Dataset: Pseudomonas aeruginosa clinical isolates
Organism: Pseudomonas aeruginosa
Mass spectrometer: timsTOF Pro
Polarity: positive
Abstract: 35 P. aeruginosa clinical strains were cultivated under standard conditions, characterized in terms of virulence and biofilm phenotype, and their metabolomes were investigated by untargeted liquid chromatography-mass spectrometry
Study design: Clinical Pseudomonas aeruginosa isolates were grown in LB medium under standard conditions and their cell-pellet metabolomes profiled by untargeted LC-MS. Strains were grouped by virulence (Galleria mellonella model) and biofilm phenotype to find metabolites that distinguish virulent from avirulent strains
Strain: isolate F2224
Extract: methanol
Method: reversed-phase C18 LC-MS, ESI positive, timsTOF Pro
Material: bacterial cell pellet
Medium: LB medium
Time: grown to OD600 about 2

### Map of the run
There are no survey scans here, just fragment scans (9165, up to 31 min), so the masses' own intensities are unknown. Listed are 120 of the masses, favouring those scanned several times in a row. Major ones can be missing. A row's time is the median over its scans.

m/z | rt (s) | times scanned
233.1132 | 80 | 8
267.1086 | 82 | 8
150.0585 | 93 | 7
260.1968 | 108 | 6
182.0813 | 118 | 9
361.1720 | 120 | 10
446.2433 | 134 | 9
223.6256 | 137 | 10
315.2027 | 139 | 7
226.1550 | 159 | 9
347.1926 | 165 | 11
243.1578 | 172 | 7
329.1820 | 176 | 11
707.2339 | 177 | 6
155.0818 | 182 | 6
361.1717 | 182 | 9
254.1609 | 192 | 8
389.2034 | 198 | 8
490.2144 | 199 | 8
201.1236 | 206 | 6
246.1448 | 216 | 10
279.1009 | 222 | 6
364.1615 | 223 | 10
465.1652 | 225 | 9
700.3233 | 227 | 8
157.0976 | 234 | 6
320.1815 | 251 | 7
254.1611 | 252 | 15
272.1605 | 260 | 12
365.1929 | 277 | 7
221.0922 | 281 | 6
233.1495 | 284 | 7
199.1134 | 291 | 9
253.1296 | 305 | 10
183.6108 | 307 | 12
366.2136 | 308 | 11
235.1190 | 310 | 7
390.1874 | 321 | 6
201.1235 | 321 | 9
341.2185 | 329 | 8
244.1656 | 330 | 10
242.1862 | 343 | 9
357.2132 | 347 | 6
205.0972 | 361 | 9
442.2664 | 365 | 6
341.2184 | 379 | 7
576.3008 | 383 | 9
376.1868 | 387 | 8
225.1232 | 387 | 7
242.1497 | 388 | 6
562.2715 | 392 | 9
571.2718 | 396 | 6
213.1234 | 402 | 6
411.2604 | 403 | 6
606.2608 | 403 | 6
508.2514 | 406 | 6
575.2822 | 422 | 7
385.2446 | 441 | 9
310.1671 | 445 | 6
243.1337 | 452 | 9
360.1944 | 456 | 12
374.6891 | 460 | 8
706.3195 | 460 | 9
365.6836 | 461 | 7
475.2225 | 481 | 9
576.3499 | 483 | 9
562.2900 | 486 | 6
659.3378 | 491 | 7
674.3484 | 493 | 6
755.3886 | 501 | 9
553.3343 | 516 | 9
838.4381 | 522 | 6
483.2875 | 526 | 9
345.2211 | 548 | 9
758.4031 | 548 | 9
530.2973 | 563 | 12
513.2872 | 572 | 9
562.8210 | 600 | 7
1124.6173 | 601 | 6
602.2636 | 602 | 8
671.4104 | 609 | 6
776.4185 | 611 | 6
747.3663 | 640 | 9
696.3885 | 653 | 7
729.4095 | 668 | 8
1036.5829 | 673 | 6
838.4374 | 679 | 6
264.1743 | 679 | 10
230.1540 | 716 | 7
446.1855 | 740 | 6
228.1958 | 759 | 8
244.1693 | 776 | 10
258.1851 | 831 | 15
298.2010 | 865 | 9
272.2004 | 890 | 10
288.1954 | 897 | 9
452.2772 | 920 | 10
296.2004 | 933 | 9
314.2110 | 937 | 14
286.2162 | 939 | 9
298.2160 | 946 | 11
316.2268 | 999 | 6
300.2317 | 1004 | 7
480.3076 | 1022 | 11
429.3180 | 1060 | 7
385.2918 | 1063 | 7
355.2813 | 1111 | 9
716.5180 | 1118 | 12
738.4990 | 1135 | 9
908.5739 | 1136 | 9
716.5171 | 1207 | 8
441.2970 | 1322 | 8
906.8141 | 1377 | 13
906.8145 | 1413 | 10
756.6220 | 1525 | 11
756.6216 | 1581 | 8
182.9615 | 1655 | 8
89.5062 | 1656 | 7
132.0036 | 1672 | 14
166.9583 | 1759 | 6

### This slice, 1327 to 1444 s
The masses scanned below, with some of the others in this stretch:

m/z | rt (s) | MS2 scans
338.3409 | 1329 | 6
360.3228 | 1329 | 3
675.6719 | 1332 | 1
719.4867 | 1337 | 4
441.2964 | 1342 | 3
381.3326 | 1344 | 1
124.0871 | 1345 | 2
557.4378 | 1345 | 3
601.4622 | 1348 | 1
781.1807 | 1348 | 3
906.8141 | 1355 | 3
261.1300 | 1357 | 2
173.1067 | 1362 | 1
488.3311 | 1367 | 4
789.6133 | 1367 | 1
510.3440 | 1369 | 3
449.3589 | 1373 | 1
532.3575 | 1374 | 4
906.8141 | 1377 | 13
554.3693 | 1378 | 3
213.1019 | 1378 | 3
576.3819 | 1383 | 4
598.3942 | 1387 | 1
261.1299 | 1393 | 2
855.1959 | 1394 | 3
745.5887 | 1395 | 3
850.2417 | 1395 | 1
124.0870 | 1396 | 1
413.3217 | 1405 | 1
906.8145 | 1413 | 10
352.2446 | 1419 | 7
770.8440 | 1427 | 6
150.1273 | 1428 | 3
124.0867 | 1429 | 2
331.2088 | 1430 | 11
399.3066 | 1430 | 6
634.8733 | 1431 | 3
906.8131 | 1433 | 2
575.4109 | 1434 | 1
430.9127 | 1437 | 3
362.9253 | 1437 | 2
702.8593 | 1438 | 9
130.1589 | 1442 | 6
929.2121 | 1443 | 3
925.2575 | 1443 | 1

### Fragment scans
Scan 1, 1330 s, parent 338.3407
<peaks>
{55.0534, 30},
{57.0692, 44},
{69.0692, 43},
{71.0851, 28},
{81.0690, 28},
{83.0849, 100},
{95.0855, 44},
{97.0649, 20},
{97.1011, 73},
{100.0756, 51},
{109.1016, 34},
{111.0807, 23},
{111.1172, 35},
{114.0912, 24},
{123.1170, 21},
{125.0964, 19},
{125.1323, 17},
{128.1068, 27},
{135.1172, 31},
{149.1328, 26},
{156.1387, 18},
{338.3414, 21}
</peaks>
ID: The ion is C22H44NO+.
Fragment ions: 338.3414 = C22H44NO+ precursor; 156.1387 = C9H18NO+ loss of C13H26; 149.1328 = C11H17+; 135.1172 = C10H15+; 128.1068 = C7H14NO+; 125.1323 = C9H17+; 125.0964 = C8H13O+; 123.1170 = C9H15+; 114.0912 = C6H12NO+; 111.1172 = C8H15+; 111.0807 = C7H11O+; 109.1016 = C8H13+; 100.0756 = C5H10NO+; 97.1011 = C7H13+; 97.0649 = C6H9O+; 95.0855 = C7H11+; 83.0849 = C6H11+; 81.0690 = C6H9+; 71.0851 = C5H11+; 69.0692 = C5H9+; 57.0692 = C4H9+; 55.0534 = C4H7+

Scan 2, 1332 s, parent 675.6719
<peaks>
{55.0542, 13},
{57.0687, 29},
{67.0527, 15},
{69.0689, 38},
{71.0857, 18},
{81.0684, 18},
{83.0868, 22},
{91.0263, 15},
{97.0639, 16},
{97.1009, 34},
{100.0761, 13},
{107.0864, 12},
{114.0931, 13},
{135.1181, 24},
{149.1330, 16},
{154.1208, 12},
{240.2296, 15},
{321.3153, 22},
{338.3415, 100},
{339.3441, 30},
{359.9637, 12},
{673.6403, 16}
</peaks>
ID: The ion at 338.3415 would be the monomer if this is a proton-bound dimer. Low-mass fragments fit 149.1330 C11H17+, 107.0864 C8H11+, 100.0761 C5H10NO+, 97.1009 C7H13+, 71.0857 C5H11+, 55.0542 C4H7+.

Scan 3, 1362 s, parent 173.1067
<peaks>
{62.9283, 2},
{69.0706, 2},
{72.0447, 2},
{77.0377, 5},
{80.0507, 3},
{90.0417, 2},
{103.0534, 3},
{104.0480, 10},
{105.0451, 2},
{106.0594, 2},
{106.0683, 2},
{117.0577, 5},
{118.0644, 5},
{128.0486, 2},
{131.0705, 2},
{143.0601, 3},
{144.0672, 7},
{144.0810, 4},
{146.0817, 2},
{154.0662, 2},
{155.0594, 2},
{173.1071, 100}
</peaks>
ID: The ion is C11H13N2+.

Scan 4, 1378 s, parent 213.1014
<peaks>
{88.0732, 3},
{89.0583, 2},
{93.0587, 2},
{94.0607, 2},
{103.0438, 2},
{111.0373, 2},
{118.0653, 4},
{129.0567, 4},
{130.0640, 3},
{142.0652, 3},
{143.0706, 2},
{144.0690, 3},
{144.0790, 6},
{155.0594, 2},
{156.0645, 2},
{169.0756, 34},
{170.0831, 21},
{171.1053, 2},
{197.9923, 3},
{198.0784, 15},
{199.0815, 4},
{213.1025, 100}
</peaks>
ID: Likely formula C13H12N2O ([M+H]+, ion C13H13N2O+). A better scan would help confirm this.
Structure candidates for C13H12N2O [M+H]+, most likely first: 35% Harmine, COc1ccc2c(c1)[nH]c1c(C)nccc12; 7% 6-Methoxyharman, COc1ccc2[nH]c3c(C)nccc3c2c1; 5% 7-methoxy-1-methyl-2H-pyrido[3,4-b]indole, COc1ccc2c3cc[nH]c(C)c-3nc2c1; 53% not listed
Fragment ions: 213.1025 = C13H13N2O+ precursor; 198.0784 = C12H10N2O+•; 170.0831 = C11H10N2+•; 169.0756 = C11H9N2+ loss of C2H4O; 142.0652 = C10H8N+ loss of C3H5NO; 129.0567 = C9H7N+•; 118.0653 = C8H8N+ loss of C5H5NO

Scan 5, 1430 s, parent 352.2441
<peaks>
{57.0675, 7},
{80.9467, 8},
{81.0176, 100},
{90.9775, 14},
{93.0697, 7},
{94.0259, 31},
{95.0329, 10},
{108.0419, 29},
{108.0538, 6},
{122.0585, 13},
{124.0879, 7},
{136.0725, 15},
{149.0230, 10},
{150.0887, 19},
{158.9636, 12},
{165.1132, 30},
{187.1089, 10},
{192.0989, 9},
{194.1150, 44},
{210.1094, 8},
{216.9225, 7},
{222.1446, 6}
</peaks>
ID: Likely formula C18H35NO4 ([M+Na]+, ion C18H35NNaO4+).
Structure candidates for C18H35NO4 [M+Na]+, most likely first: 19% CCCCCCCCC1OOC(CCCCCCCC(N)=O)O1 (in silico); 81% not listed
Fragment ions: 210.1094 = C9H17NNaO3+ loss of C9H18O; 194.1150 = C9H17NNaO2+ loss of C9H18O2; 192.0989 = C9H15NNaO2+ loss of C9H20O2; 165.1132 = C7H17O4+ loss of C11H18NNa; 150.0887 = C7H13NNaO+; 122.0585 = C5H9NNaO+; 108.0419 = C4H7NNaO+; 94.0259 = C3H5NNaO+; 93.0697 = C7H9+

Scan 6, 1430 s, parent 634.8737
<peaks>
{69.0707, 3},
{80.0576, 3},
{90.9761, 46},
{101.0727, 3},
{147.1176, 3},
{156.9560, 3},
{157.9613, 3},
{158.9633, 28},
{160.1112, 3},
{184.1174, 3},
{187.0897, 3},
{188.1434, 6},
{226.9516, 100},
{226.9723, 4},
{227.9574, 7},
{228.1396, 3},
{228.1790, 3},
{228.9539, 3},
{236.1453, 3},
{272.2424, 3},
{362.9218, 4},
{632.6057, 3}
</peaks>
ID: Reads as salt cluster ion.

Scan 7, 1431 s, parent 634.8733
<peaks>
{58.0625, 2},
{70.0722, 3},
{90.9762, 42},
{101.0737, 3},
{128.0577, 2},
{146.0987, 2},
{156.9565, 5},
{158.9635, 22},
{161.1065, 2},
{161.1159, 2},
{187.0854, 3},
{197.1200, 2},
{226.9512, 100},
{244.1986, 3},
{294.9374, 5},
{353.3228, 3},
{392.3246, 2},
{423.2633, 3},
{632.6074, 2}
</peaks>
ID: Reads as salt cluster ion.

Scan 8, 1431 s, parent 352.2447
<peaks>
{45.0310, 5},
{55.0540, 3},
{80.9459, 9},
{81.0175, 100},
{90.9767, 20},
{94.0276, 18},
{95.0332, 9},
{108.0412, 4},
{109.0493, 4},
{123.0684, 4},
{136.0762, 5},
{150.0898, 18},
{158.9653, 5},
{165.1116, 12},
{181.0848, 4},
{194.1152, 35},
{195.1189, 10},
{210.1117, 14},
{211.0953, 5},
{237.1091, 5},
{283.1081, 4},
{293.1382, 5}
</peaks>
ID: Likely formula C18H35NO4 ([M+Na]+, ion C18H35NNaO4+).
Structure candidates for C18H35NO4 [M+Na]+, most likely first: 19% CCCCCCCCC1OOC(CCCCCCCC(N)=O)O1 (in silico); 81% not listed
Fragment ions: 237.1091 = C11H18NaO4+ loss of C7H17N; 211.0953 = C9H16NaO4+ loss of C9H19N; 194.1152 = C9H17NNaO2+ loss of C9H18O2; 181.0848 = C8H14NaO3+ loss of C10H21NO; 165.1116 = C7H17O4+ loss of C11H18NNa; 150.0898 = C7H13NNaO+; 136.0762 = C8H10NO+; 108.0412 = C4H7NNaO+

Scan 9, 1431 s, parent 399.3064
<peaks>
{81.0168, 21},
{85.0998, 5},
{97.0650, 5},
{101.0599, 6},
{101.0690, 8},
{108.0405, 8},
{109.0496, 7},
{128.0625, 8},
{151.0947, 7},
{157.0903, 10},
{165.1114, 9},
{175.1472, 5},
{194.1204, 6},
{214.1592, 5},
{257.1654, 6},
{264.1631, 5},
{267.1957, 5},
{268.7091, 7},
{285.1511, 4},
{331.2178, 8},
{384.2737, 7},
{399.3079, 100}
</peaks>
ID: Low-mass fragments fit 109.0496 C3H9O4+, 101.0599 C5H9O2+, 97.0650 C6H9O+.

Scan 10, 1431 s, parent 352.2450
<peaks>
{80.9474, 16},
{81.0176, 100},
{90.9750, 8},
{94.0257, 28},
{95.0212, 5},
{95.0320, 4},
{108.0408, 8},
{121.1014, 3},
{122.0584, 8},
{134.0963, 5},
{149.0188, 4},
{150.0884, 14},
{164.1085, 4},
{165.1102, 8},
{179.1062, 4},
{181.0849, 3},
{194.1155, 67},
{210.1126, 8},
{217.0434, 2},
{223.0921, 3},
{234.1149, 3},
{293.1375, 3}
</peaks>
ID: Likely formula C18H35NO4 ([M+Na]+, ion C18H35NNaO4+).
Structure candidates for C18H35NO4 [M+Na]+, most likely first: 19% CCCCCCCCC1OOC(CCCCCCCC(N)=O)O1 (in silico); 81% not listed
Fragment ions: 194.1155 = C9H17NNaO2+ loss of C9H18O2; 179.1062 = C11H15O2+; 150.0884 = C7H13NNaO+; 134.0963 = C9H12N+; 122.0584 = C5H9NNaO+; 94.0257 = C3H5NNaO+

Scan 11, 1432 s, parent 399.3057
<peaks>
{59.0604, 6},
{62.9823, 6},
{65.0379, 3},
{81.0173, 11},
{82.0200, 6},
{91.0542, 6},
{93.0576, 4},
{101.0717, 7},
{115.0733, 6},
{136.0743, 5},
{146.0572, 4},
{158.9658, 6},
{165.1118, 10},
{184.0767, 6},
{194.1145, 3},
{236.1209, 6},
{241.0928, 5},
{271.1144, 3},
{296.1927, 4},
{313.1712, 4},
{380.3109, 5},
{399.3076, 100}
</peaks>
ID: Low-mass fragments fit 101.0717 C4H9N2O+, 91.0542 C7H7+, 65.0379 C5H5+, 59.0604 C2H7N2+. Possible markers: 91.0542 (benzyl or tropylium).

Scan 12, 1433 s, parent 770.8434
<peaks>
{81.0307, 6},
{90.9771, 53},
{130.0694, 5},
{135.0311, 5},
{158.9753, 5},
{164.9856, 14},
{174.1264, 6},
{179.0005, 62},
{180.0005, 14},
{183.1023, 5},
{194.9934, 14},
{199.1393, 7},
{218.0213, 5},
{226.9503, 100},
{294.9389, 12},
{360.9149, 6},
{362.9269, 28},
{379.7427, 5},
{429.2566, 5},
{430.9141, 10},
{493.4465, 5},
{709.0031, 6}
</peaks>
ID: Reads as salt cluster ion (C8H15O23P2Na10+).

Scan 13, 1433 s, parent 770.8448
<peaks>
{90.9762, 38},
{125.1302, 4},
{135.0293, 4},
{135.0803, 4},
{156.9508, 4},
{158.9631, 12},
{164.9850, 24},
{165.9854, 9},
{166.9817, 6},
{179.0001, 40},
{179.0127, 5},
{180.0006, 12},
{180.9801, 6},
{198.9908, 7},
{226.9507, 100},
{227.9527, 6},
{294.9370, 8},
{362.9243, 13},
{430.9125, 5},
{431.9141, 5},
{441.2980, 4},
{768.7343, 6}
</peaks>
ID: Reads as salt cluster ion (C8H15O23P2Na10+).

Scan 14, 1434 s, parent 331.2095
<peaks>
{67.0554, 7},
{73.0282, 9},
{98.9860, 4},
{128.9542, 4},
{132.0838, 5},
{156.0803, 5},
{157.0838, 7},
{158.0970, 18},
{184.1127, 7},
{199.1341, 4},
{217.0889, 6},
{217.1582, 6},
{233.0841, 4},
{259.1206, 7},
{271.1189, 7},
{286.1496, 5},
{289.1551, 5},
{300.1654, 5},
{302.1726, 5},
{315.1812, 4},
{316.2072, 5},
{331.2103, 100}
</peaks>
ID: Low-mass fragments fit 73.0282 C3H5O2+.

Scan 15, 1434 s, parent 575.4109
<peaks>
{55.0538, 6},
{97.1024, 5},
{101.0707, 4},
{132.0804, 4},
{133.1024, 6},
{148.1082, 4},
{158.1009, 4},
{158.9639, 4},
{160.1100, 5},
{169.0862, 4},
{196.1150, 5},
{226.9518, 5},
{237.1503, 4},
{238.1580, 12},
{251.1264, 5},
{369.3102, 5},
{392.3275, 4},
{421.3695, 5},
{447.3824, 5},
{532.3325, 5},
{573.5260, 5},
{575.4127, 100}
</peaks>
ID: Low-mass fragments fit 148.1082 C5H14N3O2+, 132.0804 C9H10N+, 101.0707 C4H9N2O+, 55.0538 C4H7+.

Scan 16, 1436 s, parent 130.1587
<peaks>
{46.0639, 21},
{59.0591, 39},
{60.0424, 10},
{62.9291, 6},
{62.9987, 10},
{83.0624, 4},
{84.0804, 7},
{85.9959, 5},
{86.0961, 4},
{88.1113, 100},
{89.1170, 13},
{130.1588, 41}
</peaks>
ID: The ion is C8H20N+. Likely class: Organonitrogen compounds. A better scan would help confirm this.
Fragment ions: 130.1588 = C8H20N+ precursor; 88.1113 = C5H14N+ loss of C3H6

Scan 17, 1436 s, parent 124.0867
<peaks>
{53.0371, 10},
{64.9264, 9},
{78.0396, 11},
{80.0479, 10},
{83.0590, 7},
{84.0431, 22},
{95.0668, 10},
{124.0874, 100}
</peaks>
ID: Best ion formula, uncertain: C6H10N3+.

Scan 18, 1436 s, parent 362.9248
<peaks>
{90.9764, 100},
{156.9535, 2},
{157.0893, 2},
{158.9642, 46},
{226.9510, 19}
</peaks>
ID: Reads as salt cluster ion.

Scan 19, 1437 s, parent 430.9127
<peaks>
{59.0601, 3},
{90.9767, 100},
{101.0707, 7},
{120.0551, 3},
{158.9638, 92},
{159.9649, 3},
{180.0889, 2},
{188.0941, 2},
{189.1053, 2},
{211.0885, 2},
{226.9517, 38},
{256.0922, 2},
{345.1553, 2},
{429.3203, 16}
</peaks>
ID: Reads as salt cluster ion.

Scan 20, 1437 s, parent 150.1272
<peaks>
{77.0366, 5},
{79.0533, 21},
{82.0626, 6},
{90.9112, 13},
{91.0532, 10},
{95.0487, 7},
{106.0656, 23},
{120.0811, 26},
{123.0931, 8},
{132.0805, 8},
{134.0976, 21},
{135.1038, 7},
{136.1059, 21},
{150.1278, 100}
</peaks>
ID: The ion is C10H16N+. A better scan would help confirm this.

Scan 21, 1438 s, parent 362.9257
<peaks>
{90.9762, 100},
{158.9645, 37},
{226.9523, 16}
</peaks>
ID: Reads as salt cluster ion.

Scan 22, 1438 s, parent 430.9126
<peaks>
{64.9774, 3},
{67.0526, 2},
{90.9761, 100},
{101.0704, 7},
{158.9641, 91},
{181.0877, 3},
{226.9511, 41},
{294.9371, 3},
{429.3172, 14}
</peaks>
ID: Reads as salt cluster ion.

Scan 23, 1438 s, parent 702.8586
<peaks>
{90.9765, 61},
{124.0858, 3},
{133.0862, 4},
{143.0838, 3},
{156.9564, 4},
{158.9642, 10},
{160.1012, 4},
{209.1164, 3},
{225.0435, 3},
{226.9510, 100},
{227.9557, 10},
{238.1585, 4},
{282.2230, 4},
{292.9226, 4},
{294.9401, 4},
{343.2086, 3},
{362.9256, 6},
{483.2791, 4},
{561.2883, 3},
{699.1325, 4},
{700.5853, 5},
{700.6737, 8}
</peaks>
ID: Reads as salt cluster ion. A better scan would help confirm this.

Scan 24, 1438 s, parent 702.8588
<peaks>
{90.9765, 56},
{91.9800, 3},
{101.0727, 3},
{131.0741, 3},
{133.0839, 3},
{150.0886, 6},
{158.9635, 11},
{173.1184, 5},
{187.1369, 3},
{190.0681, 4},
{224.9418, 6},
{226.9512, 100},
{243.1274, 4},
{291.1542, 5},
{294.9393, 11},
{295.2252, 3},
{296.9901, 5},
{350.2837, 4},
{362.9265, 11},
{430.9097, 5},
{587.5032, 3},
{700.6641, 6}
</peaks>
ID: Reads as salt cluster ion. A better scan would help confirm this.

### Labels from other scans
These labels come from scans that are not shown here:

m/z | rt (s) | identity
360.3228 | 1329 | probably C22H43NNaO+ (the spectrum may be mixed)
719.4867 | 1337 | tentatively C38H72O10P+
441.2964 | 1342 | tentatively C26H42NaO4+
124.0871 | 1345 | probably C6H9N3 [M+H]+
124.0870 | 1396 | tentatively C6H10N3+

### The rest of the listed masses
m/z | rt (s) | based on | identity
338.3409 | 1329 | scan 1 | C22H44NO+
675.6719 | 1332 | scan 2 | unlabelled
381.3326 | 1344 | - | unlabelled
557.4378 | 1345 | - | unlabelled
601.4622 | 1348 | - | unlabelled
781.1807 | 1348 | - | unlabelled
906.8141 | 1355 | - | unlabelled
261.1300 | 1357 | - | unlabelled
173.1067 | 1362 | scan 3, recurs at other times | probably C11H13N2+ (perhaps background, or a peak's tail)
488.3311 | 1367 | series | probably a PEG-type polymer or detergent, one of a series 44.026 Da apart in neutral mass
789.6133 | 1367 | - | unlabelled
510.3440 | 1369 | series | probably a PEG-type polymer or detergent, one of a series 44.026 Da apart in neutral mass
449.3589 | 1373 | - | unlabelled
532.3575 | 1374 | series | probably a PEG-type polymer or detergent, one of a series 44.026 Da apart in neutral mass
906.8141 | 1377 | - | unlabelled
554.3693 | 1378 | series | probably a PEG-type polymer or detergent, one of a series 44.026 Da apart in neutral mass
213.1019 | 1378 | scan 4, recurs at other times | probably C13H12N2O [M+H]+ (perhaps background, or a peak's tail)
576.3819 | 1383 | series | probably a PEG-type polymer or detergent, one of a series 44.026 Da apart in neutral mass
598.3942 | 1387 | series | probably a PEG-type polymer or detergent, one of a series 44.026 Da apart in neutral mass
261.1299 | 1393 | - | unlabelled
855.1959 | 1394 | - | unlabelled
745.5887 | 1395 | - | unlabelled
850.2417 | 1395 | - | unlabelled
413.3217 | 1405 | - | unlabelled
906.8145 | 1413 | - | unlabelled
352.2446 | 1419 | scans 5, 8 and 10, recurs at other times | probably C18H35NO4 [M+Na]+ (perhaps background, or a peak's tail)
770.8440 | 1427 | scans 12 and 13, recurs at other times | probably a salt cluster ion (perhaps background, or a peak's tail)
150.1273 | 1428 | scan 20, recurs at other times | probably C10H16N+ (perhaps background, or a peak's tail)
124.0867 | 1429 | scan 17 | tentatively C6H10N3+
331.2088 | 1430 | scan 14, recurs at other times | unlabelled (perhaps background, or a peak's tail)
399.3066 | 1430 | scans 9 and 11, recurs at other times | unlabelled (perhaps background, or a peak's tail)
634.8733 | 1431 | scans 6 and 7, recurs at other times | probably a salt cluster ion (perhaps background, or a peak's tail)
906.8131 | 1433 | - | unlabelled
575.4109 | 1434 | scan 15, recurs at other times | unlabelled (perhaps background, or a peak's tail)
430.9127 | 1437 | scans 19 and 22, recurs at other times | probably a salt cluster ion (perhaps background, or a peak's tail)
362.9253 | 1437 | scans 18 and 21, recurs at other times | probably a salt cluster ion (perhaps background, or a peak's tail)
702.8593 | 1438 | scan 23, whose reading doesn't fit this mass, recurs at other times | unlabelled (perhaps background, or a peak's tail)
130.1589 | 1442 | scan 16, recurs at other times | probably C8H20N+ (perhaps background, or a peak's tail)
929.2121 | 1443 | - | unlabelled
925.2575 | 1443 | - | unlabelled